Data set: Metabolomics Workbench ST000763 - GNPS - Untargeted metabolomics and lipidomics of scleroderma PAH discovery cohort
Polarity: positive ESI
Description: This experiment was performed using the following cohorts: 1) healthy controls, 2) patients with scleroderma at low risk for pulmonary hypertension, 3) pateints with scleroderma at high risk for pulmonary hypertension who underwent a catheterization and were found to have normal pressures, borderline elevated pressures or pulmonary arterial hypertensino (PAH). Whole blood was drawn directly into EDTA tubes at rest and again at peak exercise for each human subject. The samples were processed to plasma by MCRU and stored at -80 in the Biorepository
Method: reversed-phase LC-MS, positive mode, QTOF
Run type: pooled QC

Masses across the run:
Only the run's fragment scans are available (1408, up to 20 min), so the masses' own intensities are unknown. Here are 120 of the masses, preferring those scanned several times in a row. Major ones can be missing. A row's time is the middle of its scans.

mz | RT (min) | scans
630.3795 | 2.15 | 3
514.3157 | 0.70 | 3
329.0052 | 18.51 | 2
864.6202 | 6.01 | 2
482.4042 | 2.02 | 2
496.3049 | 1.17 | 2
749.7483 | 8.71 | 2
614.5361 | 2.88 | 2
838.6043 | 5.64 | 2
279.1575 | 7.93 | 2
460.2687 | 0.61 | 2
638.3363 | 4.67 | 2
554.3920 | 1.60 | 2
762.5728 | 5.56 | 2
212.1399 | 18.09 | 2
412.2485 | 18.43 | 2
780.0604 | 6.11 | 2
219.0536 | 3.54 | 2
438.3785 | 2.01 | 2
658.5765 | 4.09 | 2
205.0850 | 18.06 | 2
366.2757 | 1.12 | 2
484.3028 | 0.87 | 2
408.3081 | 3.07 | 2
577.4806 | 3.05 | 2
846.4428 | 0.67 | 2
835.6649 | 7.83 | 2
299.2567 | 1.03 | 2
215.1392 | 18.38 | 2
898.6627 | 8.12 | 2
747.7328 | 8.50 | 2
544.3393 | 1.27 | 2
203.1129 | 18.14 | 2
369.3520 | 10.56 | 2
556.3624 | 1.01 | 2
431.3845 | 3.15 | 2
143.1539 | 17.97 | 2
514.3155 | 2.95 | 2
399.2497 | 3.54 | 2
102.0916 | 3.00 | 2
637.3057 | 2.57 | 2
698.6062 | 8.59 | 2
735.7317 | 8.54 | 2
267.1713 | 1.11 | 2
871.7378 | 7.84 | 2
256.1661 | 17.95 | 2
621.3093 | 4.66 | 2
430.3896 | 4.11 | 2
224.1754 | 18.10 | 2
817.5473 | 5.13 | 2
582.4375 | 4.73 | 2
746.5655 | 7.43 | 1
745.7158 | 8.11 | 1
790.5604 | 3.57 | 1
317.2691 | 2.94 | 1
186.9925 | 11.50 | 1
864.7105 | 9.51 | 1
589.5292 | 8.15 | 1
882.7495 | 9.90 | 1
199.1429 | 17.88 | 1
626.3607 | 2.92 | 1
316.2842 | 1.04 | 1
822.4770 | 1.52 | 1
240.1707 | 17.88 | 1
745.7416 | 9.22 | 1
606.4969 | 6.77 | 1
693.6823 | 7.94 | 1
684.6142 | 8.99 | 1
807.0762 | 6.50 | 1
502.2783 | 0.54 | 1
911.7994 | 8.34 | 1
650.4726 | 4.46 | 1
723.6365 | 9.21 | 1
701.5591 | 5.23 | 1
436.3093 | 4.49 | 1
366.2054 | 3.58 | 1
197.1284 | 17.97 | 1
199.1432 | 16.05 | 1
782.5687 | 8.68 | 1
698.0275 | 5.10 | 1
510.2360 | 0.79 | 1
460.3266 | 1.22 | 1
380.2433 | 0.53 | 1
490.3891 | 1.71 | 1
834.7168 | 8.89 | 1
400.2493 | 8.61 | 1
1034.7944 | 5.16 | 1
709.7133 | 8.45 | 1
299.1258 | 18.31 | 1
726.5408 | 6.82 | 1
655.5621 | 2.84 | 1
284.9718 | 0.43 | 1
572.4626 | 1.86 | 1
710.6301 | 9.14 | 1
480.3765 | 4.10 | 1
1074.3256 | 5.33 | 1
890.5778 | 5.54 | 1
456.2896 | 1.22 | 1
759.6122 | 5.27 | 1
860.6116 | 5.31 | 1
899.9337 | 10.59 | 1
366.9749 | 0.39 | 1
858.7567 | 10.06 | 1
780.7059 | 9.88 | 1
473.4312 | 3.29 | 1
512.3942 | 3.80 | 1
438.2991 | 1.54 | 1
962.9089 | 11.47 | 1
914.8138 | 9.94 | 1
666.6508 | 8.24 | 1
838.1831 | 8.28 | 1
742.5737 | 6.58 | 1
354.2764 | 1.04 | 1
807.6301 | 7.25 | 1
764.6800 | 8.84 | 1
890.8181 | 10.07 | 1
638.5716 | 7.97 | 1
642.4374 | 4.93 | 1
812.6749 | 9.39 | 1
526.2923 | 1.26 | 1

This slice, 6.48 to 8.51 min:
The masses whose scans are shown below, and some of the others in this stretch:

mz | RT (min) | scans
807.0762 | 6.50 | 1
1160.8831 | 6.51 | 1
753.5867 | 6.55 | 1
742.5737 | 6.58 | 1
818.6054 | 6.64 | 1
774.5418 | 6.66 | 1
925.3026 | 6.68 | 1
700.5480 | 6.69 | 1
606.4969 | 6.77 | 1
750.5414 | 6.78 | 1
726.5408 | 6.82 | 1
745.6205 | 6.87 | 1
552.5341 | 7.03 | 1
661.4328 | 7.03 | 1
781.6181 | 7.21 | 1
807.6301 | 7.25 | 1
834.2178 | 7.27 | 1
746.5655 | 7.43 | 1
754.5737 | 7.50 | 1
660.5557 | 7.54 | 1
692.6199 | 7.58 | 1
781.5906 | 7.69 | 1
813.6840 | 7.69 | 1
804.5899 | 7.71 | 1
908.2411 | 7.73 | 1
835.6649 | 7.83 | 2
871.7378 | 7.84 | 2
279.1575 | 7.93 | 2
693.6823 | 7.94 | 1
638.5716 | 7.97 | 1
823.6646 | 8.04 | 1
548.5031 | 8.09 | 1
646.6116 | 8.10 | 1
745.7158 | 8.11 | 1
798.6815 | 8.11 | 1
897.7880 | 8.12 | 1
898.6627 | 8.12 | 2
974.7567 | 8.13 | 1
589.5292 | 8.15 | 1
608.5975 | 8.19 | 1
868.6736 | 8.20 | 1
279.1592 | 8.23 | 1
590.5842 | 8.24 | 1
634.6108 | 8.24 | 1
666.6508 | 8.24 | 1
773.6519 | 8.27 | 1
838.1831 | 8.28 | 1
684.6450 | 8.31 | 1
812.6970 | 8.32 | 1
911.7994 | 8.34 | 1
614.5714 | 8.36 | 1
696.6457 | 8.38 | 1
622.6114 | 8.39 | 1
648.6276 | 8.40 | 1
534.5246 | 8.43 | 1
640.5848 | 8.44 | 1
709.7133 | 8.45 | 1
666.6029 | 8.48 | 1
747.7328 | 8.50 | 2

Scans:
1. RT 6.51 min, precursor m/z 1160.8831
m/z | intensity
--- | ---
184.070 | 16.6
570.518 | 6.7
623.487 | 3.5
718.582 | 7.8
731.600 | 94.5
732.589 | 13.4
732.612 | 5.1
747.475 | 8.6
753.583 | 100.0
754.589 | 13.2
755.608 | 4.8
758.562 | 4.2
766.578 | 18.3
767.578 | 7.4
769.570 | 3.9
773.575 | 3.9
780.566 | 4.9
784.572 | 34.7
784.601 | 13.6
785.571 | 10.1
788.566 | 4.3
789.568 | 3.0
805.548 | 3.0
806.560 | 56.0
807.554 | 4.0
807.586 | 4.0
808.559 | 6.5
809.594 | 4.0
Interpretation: Best ion formula, uncertain: C68H123NO11P+.
Annotated peaks: 755.608: C48H84O4P+; 747.475: C39H72O11P+; 732.612: C45H82NO6+

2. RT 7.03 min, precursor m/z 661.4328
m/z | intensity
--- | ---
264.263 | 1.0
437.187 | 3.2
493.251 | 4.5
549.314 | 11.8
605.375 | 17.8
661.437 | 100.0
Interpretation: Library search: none. Tentative formulas, best first: C31H65O14+ 0.12.

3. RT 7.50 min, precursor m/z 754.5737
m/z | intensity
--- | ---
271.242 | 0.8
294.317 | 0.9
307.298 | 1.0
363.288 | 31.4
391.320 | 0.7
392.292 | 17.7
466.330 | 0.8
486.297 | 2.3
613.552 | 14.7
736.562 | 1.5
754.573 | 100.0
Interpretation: The ion is C43H81NO7P+.
Annotated peaks: 754.573: C43H81NO7P+ (precursor); 736.562: C43H79NO6P+ (H2O lost); 613.552: C41H73O3+; 486.297: C25H45NO6P+; 363.288: C23H39O3+

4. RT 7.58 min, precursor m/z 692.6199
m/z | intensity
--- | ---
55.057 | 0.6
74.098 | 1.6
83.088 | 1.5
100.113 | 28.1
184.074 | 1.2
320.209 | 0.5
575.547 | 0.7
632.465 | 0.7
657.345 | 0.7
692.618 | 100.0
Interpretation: The ion is C43H82NO5+. Class: Glycerolipids.
Annotated peaks: 692.618: C43H82NO5+ (precursor); 100.113: C6H14N+; 74.098: C4H12N+

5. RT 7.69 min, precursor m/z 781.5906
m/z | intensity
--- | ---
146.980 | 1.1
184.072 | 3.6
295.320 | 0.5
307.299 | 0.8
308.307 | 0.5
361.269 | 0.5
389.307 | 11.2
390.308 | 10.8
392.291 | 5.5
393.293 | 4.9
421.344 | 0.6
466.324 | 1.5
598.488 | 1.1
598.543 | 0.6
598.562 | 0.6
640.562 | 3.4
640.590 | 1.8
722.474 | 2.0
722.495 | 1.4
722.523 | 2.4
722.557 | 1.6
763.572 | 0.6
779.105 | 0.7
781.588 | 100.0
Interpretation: Best ion formula, uncertain: C45H83NO7P+. What was isolated is the M+1 isotope of that ion.

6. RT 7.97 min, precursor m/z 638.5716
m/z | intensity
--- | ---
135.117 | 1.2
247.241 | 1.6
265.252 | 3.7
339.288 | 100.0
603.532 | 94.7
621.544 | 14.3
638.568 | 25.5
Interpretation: diacylglycerol; DG 18:1_18:1; C39H72O5; [M+NH4]+. Chain lengths come from the fragments; sn-positions and double-bond positions are open.
Annotated peaks: 638.568: C39H76NO5+ (precursor); 621.544: C39H73O5+ (NH3 lost); 603.532: C39H71O4+ (H2O + NH3 lost); 339.288: C21H39O3+

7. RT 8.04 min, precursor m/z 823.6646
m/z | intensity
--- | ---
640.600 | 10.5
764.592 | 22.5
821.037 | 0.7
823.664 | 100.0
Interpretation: Ion C46H93N2NaO6P+, likely [M+Na]+ of C46H93N2O6P; structure open. Class: Sphingolipids.
Annotated peaks: 823.664: C46H93N2NaO6P+ (precursor); 764.592: C43H84NNaO6P+ (C3H9N lost)

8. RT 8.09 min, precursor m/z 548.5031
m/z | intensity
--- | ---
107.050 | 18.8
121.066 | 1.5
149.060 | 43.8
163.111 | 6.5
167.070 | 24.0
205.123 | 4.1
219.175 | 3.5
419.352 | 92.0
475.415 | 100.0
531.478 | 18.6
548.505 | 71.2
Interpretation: The ion is C35H66NO3+. Class: Fatty Acyls.
Annotated peaks: 548.505: C35H66NO3+ (precursor); 531.478: C35H63O3+ (NH3 lost); 475.415: C31H55O3+ (C4H11N lost); 419.352: C27H47O3+; 205.123: C13H17O2+; 167.070: C9H11O3+; 163.111: C11H15O+; 149.060: C9H9O2+; 107.050: C7H7O+

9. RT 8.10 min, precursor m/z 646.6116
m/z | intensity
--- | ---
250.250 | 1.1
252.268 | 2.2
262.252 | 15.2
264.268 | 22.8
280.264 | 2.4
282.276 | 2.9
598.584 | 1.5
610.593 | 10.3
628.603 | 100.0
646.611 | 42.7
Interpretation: The ion is C42H80NO3+. Class: Sphingolipids.
Annotated peaks: 646.611: C42H80NO3+ (precursor); 628.603: C42H78NO2+ (H2O lost); 610.593: C42H76NO+ (2 H2O lost); 264.268: C18H34N+; 262.252: C18H32N+

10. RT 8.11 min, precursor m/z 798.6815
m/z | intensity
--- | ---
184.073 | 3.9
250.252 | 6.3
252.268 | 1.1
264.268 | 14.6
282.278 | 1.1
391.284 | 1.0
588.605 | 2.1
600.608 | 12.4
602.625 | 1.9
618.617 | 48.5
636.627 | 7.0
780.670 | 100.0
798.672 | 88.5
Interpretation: Formula only (level 4): C47H91NO8, [M+H]+.
Annotated peaks: 798.672: C47H92NO8+ (precursor); 780.670: C47H90NO7+ (H2O lost); 636.627: C41H82NO3+; 618.617: C41H80NO2+; 600.608: C41H78NO+; 264.268: C18H34N+; 250.252: C17H32N+

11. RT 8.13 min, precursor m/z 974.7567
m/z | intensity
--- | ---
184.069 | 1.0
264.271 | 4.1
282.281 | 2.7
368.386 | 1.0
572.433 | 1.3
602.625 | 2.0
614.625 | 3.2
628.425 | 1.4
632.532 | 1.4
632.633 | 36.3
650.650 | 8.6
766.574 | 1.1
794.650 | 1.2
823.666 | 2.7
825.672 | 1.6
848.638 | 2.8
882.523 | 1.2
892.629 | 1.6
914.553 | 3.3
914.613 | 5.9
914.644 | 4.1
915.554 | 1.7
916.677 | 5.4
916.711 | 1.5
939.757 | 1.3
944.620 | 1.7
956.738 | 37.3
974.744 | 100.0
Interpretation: Ion C54H104NO13+, likely [M+H]+ of C54H103NO13; structure open. Class: Sphingolipids.
Annotated peaks: 974.744: C54H104NO13+ (precursor); 956.738: C54H102NO12+ (H2O lost); 916.711: C51H98NO12+ (C3H6O lost); 916.677: C50H94NO13+ (C4H10 lost); 823.666: C49H91O9+; 632.633: C42H82NO2+; 614.625: C42H80NO+; 602.625: C41H80NO+; 282.281: C18H36NO+

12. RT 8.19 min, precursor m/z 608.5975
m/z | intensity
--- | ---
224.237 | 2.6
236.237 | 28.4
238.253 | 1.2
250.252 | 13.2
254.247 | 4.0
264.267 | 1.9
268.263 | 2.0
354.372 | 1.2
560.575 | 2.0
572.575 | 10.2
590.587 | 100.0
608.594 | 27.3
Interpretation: The ion is C39H78NO3+.
Annotated peaks: 608.594: C39H78NO3+ (precursor); 590.587: C39H76NO2+ (H2O lost); 572.575: C39H74NO+ (2 H2O lost); 254.247: C16H32NO+; 250.252: C17H32N+; 236.237: C16H30N+

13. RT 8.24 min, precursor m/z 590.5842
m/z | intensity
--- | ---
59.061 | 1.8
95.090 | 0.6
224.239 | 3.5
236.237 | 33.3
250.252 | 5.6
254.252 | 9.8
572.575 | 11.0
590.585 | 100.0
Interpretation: The ion is C39H76NO2+.
Annotated peaks: 590.585: C39H76NO2+ (precursor); 572.575: C39H74NO+ (H2O lost); 250.252: C17H32N+; 236.237: C16H30N+

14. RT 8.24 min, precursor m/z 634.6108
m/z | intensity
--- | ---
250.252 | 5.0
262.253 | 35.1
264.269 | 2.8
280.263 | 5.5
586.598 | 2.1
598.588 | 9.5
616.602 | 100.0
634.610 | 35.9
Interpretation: Ion C41H80NO3+, likely [M+H]+ of C41H79NO3; structure open.
Annotated peaks: 634.610: C41H80NO3+ (precursor); 616.602: C41H78NO2+ (H2O lost); 598.588: C41H76NO+ (2 H2O lost); 280.263: C18H34NO+; 262.253: C18H32N+; 250.252: C17H32N+

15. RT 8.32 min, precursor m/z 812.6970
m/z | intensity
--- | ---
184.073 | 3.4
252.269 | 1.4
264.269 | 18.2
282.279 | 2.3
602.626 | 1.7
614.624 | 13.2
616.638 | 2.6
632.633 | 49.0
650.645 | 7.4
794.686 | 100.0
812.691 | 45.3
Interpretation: The ion is C48H94NO8+. Class: Sphingolipids.
Annotated peaks: 812.691: C48H94NO8+ (precursor); 794.686: C48H92NO7+ (H2O lost); 650.645: C42H84NO3+; 632.633: C42H82NO2+; 614.624: C42H80NO+; 264.269: C18H34N+

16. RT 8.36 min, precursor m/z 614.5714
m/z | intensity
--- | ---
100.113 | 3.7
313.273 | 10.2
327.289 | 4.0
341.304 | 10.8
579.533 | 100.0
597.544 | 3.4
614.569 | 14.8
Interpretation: Best ion formula, uncertain: C37H76NO5+.
Annotated peaks: 614.569: C37H76NO5+ (precursor); 579.533: C37H71O4+ (H2O + NH3 lost); 341.304: C21H41O3+; 313.273: C19H37O3+

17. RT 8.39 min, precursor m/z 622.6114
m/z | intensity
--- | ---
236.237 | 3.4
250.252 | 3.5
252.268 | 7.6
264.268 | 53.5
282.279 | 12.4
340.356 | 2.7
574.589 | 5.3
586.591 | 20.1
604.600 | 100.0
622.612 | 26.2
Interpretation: Lipid: Cer 18:1;O2/22:0 (C40H79NO3, [M+H]+).
Annotated peaks: 622.612: C40H80NO3+ (precursor); 604.600: C40H78NO2+ (H2O lost); 586.591: C40H76NO+ (2 H2O lost); 574.589: C39H76NO+ (CH4O2 lost); 282.279: C18H36NO+; 264.268: C18H34N+; 252.268: C17H34N+

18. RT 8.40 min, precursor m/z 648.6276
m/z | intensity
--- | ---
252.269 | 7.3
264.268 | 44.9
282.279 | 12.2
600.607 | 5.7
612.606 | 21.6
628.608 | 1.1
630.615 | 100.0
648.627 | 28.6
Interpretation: Cer 18:1;O2/24:1, C42H81NO3, [M+H]+; ceramide by its class-specific fragments.
Annotated peaks: 648.627: C42H82NO3+ (precursor); 630.615: C42H80NO2+ (H2O lost); 612.606: C42H78NO+ (2 H2O lost); 600.607: C41H78NO+ (CH4O2 lost); 282.279: C18H36NO+; 264.268: C18H34N+; 252.269: C17H34N+

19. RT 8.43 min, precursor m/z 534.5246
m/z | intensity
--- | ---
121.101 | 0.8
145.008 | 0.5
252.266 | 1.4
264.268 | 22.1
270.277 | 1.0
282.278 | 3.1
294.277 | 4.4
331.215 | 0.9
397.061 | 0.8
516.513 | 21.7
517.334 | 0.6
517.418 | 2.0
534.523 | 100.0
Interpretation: Fragments are those of a ceramide. Mass fits Cer 18:1;O2/17:0, C35H69NO3, as [M+H-H2O]+.
Annotated peaks: 534.523: C35H68NO2+ (precursor); 516.513: C35H66NO+ (H2O lost); 294.277: C19H36NO+; 282.278: C18H36NO+; 264.268: C18H34N+; 252.266: C17H34N+

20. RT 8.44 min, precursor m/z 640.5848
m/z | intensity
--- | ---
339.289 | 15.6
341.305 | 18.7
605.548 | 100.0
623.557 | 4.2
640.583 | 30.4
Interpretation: Ion C39H78NO5+, likely [M+NH4]+ of C39H74O5; structure open.
Annotated peaks: 640.583: C39H78NO5+ (precursor); 623.557: C39H75O5+ (NH3 lost); 605.548: C39H73O4+ (H2O + NH3 lost); 341.305: C21H41O3+; 339.289: C21H39O3+

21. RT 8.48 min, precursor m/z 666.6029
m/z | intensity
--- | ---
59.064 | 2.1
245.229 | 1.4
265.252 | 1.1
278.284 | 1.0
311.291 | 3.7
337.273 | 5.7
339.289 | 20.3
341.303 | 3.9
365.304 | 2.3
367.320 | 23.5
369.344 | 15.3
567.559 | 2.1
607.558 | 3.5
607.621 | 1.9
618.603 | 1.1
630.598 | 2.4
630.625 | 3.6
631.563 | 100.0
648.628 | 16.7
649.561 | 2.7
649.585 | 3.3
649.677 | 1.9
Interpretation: DG 18:1_20:1, C41H76O5, [M+NH4]+; diacylglycerol by its class-specific fragments. Double-bond positions are not determined.
Annotated peaks: 631.563: C41H75O4+ (H2O + NH3 lost); 367.320: C23H43O3+; 339.289: C21H39O3+; 337.273: C21H37O3+

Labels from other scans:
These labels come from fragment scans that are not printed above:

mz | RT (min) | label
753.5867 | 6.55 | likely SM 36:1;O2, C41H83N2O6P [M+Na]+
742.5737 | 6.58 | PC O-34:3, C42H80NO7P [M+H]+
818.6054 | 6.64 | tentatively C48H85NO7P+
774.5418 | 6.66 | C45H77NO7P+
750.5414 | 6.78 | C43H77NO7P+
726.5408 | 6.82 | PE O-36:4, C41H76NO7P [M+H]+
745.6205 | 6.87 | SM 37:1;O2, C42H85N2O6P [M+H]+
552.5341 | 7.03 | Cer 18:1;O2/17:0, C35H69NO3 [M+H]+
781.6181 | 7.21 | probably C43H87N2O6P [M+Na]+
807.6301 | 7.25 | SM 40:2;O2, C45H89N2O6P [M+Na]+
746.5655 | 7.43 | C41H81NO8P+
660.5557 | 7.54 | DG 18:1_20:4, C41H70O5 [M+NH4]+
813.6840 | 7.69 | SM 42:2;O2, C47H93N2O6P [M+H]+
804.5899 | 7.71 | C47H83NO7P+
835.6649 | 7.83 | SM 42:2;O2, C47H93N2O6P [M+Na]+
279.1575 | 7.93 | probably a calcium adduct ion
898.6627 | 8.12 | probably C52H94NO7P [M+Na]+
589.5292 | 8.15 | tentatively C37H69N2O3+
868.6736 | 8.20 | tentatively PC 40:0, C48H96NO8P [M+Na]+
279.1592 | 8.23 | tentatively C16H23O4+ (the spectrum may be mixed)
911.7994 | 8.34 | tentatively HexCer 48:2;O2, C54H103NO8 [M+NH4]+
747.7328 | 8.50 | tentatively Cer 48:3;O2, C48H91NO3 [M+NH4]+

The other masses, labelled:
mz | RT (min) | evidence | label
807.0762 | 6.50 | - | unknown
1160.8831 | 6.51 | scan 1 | tentatively C68H123NO11P+
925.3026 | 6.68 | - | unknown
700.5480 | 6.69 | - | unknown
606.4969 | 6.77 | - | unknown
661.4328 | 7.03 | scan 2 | unknown
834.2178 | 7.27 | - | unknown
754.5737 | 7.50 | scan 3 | C43H81NO7P+
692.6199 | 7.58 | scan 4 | C43H82NO5+
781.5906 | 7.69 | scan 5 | perhaps an isotope peak of C45H83NO7P+
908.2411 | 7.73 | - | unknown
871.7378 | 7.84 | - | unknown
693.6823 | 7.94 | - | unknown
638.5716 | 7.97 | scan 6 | DG 18:1_18:1, C39H72O5 [M+NH4]+
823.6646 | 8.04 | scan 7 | probably C46H93N2O6P [M+Na]+
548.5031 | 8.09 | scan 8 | C35H66NO3+
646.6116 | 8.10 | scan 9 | C42H80NO3+
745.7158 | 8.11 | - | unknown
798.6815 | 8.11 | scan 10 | probably C47H91NO8 [M+H]+
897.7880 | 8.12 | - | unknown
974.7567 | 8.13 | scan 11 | probably C54H103NO13 [M+H]+
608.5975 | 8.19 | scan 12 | C39H78NO3+
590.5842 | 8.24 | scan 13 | C39H76NO2+
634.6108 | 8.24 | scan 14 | probably C41H79NO3 [M+H]+
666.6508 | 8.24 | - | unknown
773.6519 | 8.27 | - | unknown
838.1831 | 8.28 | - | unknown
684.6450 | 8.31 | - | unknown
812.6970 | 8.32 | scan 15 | C48H94NO8+
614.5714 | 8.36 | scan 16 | tentatively C37H76NO5+
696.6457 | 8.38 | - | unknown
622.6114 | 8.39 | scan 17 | Cer 18:1;O2/22:0, C40H79NO3 [M+H]+
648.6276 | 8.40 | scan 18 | Cer 18:1;O2/24:1, C42H81NO3 [M+H]+
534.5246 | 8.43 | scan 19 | Cer 18:1;O2/17:0, C35H69NO3 [M+H-H2O]+
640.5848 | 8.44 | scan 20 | probably C39H74O5 [M+NH4]+
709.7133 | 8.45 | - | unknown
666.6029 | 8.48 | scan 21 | DG 18:1_20:1, C41H76O5 [M+NH4]+